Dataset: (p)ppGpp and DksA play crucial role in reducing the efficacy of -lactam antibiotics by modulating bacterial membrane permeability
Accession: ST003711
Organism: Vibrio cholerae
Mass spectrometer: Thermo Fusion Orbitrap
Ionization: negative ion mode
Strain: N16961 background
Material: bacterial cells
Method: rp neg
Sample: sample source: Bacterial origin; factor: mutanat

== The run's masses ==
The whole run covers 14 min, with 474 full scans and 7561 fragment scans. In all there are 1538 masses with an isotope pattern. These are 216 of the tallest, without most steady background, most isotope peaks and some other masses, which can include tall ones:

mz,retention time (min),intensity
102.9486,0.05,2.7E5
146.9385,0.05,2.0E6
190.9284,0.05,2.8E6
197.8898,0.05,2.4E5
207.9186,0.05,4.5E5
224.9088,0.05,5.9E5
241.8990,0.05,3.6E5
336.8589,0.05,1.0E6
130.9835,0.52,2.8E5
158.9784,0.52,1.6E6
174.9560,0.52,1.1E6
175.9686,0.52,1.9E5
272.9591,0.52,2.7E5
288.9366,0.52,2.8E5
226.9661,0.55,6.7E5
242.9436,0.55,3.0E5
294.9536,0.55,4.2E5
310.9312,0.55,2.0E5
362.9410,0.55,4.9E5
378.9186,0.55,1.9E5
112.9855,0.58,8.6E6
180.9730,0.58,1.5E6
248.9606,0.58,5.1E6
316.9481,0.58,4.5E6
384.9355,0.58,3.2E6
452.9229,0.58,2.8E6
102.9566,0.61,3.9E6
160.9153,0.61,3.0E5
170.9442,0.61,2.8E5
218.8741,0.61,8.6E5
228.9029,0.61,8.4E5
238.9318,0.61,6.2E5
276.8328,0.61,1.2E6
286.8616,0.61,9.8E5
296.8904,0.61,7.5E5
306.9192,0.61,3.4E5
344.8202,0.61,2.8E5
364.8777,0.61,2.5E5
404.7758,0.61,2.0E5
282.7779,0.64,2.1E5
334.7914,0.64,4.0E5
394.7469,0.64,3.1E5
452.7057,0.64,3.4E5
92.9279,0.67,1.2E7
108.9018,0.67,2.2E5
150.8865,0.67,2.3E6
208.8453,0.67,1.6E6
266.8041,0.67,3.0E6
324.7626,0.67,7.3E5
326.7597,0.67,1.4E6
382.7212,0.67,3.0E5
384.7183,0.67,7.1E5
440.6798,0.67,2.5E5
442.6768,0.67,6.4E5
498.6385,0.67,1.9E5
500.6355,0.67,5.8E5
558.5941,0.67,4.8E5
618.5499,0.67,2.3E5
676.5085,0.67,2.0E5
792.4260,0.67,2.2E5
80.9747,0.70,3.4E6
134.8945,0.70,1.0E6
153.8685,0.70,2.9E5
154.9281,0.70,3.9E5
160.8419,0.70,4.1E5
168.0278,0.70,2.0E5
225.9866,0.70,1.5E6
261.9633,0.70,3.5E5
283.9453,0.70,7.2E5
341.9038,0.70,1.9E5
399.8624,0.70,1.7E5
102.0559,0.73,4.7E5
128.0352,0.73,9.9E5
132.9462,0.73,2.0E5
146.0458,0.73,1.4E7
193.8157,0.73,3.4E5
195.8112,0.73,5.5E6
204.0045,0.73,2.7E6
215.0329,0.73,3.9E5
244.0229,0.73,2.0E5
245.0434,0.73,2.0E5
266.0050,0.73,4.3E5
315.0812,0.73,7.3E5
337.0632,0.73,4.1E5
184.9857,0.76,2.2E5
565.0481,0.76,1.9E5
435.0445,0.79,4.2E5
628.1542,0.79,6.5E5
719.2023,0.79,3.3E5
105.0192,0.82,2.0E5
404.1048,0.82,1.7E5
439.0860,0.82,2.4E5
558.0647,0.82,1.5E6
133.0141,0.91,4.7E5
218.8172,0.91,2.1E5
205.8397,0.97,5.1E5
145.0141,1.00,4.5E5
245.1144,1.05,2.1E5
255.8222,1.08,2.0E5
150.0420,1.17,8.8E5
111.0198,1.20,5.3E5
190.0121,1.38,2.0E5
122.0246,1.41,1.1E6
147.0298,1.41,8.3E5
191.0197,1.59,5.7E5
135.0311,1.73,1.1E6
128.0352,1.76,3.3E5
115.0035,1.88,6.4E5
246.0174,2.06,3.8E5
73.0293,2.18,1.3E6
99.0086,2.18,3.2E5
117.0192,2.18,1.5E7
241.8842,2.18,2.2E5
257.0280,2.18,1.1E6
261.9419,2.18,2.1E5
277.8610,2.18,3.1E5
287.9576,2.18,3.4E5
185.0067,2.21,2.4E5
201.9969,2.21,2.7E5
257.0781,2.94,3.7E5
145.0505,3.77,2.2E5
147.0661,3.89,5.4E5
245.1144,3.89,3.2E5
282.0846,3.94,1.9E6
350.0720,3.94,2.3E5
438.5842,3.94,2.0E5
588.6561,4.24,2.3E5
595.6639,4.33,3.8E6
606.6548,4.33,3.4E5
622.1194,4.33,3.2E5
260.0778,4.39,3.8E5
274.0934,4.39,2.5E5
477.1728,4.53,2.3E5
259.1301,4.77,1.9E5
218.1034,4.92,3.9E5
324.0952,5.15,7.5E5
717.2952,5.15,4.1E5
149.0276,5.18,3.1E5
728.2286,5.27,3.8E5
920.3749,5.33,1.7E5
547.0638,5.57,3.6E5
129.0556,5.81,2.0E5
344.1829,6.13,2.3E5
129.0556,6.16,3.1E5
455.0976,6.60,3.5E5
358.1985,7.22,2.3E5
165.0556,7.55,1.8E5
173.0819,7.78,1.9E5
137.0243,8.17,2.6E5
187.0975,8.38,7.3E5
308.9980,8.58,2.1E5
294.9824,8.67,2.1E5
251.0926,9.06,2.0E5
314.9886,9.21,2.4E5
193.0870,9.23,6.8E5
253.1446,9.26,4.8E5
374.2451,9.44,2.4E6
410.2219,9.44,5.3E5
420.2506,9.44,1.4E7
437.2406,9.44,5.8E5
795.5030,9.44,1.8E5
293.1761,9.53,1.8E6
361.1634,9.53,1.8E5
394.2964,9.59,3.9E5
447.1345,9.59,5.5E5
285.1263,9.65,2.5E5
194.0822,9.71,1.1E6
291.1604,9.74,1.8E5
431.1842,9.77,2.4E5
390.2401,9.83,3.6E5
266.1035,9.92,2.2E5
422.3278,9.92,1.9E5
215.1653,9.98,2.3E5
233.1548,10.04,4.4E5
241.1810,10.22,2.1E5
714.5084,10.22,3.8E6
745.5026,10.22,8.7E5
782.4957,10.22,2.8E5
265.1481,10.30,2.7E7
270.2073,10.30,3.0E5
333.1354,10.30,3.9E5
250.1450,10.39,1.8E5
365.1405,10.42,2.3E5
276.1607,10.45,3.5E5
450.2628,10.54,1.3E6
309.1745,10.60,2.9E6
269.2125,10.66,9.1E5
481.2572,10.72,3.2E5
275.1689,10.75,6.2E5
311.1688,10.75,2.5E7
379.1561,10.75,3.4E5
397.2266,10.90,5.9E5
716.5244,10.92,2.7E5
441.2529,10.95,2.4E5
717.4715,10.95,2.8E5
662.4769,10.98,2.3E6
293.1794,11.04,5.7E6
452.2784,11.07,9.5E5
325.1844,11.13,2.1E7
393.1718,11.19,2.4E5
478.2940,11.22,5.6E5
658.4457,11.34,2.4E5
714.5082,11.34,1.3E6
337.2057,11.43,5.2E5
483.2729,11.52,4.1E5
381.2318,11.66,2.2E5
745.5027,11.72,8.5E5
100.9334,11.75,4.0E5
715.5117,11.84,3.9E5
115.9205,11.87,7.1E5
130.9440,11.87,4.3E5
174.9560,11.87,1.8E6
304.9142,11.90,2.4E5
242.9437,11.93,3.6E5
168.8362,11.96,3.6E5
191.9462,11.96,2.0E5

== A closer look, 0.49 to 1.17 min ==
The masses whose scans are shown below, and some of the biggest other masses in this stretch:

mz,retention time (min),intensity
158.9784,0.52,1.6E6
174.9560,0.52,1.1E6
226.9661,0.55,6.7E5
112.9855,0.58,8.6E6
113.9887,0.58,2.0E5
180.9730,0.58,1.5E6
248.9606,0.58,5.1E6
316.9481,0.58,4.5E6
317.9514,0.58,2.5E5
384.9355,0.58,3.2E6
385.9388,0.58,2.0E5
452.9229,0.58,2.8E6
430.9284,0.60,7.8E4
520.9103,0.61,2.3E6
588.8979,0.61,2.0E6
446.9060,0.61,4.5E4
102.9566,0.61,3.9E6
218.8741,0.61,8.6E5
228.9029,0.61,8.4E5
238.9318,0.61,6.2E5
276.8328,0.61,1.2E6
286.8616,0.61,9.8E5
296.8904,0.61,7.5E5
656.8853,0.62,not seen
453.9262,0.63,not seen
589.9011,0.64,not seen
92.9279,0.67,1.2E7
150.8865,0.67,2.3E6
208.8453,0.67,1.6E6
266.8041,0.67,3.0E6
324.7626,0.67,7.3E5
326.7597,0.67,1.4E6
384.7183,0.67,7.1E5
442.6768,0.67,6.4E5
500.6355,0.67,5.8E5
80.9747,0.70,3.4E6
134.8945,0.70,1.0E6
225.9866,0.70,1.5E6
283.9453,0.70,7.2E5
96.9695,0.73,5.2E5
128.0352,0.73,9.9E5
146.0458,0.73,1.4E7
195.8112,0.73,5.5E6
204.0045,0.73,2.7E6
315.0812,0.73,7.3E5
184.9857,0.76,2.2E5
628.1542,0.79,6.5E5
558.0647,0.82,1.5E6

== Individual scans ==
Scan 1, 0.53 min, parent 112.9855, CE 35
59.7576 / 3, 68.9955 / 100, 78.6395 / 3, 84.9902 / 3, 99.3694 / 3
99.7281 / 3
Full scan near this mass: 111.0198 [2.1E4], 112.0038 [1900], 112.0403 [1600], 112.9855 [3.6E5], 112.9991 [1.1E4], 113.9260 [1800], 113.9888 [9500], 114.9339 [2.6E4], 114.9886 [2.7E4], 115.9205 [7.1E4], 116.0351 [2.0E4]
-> Likely Trifluoroacetic acid, O=C(O)C(F)(F)F (C2HF3O2, [M-H]-). Class: Carboxylic acids and derivatives.
Peaks: 68.9955 = CF3- loss of CO2
Ranked candidates for C2HF3O2 [M-H]-: 0.81 Trifluoroacetic acid, O=C(O)C(F)(F)F; 0.19 other

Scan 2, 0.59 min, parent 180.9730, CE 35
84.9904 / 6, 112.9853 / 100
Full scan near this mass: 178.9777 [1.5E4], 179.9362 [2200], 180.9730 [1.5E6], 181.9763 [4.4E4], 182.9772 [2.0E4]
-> Elutes with scan 1, and the two masses fit one molecule, C2HF3O2, as [M-H]- there and [M-H+HCOONa]- here. Likely Trifluoroacetic acid, O=C(O)C(F)(F)F (C2HF3O2, [M-H+HCOONa]-). Class: Carboxylic acids and derivatives. This ion alone may not settle the call.
Peaks: 112.9853 = C2F3O2- loss of CHNaO2; 84.9904 = CF3O- loss of C2HNaO3

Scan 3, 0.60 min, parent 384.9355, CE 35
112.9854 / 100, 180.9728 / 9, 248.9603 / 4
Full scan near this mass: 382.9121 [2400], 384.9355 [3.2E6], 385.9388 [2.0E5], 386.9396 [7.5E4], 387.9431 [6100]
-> Reads as salt cluster ion (C6O6F9Na2-).

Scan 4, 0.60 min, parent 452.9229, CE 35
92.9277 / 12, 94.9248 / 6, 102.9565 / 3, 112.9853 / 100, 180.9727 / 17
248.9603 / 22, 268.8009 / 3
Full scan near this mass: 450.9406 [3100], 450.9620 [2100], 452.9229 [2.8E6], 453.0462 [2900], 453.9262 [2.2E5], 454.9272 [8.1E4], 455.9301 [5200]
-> Likely inorganic or metal-containing ion.

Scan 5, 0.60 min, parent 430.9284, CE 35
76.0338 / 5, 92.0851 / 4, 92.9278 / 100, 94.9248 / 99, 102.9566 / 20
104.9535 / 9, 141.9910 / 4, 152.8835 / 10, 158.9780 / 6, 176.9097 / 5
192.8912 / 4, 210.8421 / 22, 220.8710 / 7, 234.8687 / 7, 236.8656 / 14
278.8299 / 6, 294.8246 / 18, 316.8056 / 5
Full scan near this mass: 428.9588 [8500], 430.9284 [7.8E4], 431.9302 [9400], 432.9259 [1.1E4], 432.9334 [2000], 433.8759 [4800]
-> Likely inorganic or metal-containing ion.

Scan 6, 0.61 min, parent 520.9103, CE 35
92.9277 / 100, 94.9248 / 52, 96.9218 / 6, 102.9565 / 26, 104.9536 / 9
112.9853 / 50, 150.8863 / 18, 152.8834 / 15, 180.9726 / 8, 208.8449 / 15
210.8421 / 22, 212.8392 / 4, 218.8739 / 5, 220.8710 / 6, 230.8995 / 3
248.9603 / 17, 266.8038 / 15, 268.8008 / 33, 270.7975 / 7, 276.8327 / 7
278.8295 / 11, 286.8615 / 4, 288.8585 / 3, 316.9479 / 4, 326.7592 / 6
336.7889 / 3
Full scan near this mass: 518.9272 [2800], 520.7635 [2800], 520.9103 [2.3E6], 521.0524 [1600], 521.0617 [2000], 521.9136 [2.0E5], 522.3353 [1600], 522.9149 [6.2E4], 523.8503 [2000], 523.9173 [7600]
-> Likely inorganic or metal-containing ion.

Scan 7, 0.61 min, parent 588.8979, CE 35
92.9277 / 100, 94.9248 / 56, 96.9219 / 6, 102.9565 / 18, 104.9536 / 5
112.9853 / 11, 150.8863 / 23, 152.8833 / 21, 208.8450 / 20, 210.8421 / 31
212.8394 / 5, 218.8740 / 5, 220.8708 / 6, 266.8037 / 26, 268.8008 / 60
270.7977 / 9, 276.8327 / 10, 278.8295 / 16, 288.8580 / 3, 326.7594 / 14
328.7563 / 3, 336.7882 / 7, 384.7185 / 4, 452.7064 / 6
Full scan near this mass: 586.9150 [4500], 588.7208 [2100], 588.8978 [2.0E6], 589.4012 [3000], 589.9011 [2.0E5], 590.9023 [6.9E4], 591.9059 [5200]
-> Likely inorganic or metal-containing ion.

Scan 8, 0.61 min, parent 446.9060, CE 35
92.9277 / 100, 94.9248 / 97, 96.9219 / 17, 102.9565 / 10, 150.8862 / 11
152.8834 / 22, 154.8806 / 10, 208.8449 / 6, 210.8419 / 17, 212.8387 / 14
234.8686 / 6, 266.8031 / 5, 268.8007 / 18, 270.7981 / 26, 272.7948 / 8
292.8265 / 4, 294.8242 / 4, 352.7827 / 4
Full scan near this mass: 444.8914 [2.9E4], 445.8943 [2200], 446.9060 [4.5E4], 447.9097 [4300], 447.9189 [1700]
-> Likely inorganic or metal-containing ion.

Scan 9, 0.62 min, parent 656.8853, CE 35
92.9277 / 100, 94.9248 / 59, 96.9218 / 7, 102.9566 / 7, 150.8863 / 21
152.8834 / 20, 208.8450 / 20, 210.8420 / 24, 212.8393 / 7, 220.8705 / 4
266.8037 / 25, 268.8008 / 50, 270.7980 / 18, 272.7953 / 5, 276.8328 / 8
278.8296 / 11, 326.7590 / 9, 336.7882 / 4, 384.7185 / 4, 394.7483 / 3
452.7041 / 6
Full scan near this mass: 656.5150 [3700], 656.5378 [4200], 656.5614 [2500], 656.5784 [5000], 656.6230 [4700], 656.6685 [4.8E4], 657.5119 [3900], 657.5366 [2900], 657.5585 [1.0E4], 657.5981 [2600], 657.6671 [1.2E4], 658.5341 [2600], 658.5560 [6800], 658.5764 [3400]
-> Likely inorganic or metal-containing ion.

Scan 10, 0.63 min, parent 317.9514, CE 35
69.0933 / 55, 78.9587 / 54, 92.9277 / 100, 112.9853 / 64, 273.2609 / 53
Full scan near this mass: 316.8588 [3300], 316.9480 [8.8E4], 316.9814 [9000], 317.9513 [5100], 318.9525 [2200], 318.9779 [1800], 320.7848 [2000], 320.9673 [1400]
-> Likely inorganic or metal-containing ion.

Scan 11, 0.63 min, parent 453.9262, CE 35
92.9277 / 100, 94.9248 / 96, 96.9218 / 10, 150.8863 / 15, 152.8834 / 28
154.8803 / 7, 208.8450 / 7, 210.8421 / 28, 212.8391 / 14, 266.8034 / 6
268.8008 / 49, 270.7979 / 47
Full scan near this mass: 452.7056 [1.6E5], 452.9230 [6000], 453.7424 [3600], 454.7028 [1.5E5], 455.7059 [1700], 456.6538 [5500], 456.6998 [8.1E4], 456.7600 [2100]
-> Likely inorganic or metal-containing ion.

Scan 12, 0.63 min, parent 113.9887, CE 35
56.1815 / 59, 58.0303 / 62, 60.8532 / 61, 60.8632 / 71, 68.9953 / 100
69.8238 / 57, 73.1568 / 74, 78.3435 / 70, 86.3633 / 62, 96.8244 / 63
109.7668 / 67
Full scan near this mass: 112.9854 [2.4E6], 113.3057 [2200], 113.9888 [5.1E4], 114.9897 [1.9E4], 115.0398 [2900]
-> Tentative composition C2F3O2-. The selected precursor is its M+1 isotope peak.

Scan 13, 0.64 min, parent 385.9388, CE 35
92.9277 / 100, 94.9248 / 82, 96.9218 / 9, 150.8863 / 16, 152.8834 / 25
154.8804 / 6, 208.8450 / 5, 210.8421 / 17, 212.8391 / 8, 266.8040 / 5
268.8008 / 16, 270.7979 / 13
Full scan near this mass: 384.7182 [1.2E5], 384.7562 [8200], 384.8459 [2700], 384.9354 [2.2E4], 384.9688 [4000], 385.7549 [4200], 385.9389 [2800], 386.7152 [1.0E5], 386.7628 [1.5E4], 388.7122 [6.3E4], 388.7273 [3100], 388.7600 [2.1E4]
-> Likely inorganic or metal-containing ion. The spectrum may be mixed.

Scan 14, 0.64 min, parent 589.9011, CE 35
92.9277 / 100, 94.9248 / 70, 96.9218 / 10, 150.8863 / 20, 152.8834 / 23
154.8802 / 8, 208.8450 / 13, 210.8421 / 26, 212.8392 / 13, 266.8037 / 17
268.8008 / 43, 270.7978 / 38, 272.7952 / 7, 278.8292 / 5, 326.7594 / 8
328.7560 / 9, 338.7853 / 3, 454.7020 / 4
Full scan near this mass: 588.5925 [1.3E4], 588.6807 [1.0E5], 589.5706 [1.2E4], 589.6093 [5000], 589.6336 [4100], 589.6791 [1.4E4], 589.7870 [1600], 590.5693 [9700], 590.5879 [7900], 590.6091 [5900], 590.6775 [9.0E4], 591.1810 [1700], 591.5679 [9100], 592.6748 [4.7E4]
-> Likely inorganic or metal-containing ion.

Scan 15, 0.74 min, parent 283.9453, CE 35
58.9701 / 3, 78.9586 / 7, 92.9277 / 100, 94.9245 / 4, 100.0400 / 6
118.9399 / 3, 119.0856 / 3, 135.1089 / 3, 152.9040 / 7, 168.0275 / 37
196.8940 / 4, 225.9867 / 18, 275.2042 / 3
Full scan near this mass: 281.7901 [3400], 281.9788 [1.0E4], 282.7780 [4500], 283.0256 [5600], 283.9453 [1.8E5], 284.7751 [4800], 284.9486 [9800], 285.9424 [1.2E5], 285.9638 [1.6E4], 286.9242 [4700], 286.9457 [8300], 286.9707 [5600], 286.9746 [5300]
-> Likely inorganic or metal-containing ion.

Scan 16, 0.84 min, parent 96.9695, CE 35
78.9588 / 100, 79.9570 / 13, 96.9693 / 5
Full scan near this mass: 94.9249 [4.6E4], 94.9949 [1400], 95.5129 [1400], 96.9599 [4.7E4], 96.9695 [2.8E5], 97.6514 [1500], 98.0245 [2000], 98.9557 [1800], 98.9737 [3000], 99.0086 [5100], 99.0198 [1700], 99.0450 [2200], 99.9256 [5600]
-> The ion is H2O4P-. May be an in-source fragment.
Peaks: 96.9693 = H2O4P- (precursor); 78.9588 = O3P- loss of H2O

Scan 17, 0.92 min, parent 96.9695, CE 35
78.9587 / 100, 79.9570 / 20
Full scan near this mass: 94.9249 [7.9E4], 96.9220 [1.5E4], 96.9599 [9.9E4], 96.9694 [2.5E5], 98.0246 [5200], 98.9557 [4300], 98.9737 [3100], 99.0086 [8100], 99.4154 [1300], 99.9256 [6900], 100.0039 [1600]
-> The ion is H2O4P-. May be an in-source fragment.
Peaks: 78.9587 = O3P- loss of H2O

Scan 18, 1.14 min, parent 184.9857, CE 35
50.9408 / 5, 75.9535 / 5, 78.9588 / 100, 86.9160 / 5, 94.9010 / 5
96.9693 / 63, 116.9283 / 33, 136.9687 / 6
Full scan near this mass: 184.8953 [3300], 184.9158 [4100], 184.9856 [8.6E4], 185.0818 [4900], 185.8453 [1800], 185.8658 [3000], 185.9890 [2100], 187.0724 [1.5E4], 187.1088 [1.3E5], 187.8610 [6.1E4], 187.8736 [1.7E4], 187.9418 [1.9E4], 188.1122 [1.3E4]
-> Likely formula C3H7O7P ([M-H]-, ion C3H6O7P-).
Peaks: 96.9693 = H2O4P- loss of C3H4O3; 78.9588 = O3P-
Ranked candidates for C3H7O7P [M-H]-: 0.34 2-phosphoglyceric acid, O=C(O)C(CO)OP(=O)(O)O; 0.30 3-phosphoglyceric acid, O=C(O)C(O)COP(=O)(O)O; 0.04 phosphono 2,3-dihydroxypropanoate, O=C(OP(=O)(O)O)C(O)CO; 0.32 other

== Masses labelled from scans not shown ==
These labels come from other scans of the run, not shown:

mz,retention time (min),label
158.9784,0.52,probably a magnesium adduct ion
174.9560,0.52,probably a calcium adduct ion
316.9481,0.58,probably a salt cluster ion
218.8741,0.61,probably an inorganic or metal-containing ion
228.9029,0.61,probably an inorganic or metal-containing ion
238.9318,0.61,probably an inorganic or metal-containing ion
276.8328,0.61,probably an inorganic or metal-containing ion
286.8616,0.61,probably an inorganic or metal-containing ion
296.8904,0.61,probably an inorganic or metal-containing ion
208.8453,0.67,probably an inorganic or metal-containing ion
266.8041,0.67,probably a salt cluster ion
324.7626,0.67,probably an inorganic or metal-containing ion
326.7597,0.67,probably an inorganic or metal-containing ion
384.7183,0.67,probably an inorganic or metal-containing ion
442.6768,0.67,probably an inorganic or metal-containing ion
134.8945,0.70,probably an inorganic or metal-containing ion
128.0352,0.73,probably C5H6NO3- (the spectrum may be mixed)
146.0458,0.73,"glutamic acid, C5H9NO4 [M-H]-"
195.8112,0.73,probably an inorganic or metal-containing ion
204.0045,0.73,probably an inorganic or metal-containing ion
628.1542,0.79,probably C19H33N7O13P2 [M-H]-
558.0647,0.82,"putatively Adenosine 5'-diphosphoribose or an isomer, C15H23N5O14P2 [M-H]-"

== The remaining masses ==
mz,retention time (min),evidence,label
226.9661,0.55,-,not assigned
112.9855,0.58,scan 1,"likely Trifluoroacetic acid, C2HF3O2 [M-H]-, usually a lab contaminant"
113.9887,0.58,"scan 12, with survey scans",probably an isotope peak of 112.9855
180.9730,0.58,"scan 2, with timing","probably [M-H+HCOONa]- of the molecule that gives 112.9855 (likely Trifluoroacetic acid), usually a lab contaminant"
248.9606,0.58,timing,"probably [2M+Na-2H]- of the molecule that gives 112.9855 (likely Trifluoroacetic acid), usually a lab contaminant"
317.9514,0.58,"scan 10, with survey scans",probably an isotope peak of 316.9481
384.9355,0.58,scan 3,probably a salt cluster ion
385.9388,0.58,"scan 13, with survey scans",probably an isotope peak of 384.9355
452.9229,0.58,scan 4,probably an inorganic or metal-containing ion
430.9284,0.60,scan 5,probably an inorganic or metal-containing ion
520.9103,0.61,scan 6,probably an inorganic or metal-containing ion
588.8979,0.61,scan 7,probably an inorganic or metal-containing ion
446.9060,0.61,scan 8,probably an inorganic or metal-containing ion
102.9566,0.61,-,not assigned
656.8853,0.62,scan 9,"probably an inorganic or metal-containing ion (not in the survey scan, so doubtful)"
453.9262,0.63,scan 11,"probably an inorganic or metal-containing ion (not in the survey scan, so doubtful)"
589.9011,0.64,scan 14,"probably an inorganic or metal-containing ion (not in the survey scan, so doubtful)"
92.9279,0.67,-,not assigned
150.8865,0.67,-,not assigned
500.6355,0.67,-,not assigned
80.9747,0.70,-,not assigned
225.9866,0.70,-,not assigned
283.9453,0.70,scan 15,probably an inorganic or metal-containing ion
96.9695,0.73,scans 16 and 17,probably H2O4P-
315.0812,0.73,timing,probably [2M+Na-2H]- of the molecule that gives 146.0458 (glutamic acid)
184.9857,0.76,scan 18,probably C3H7O7P [M-H]-

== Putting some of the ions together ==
- At 0.58 min, 3 masses probably come from one molecule, likely Trifluoroacetic acid (C2HF3O2), usually a lab contaminant: 112.9855 [M-H]-, 180.9730 [M-H+HCOONa]- and 248.9606 [2M+Na-2H]-.
- At 0.73 min, 2 masses probably come from one molecule, glutamic acid (C5H9NO4): 146.0458 [M-H]- and 315.0812 [2M+Na-2H]-.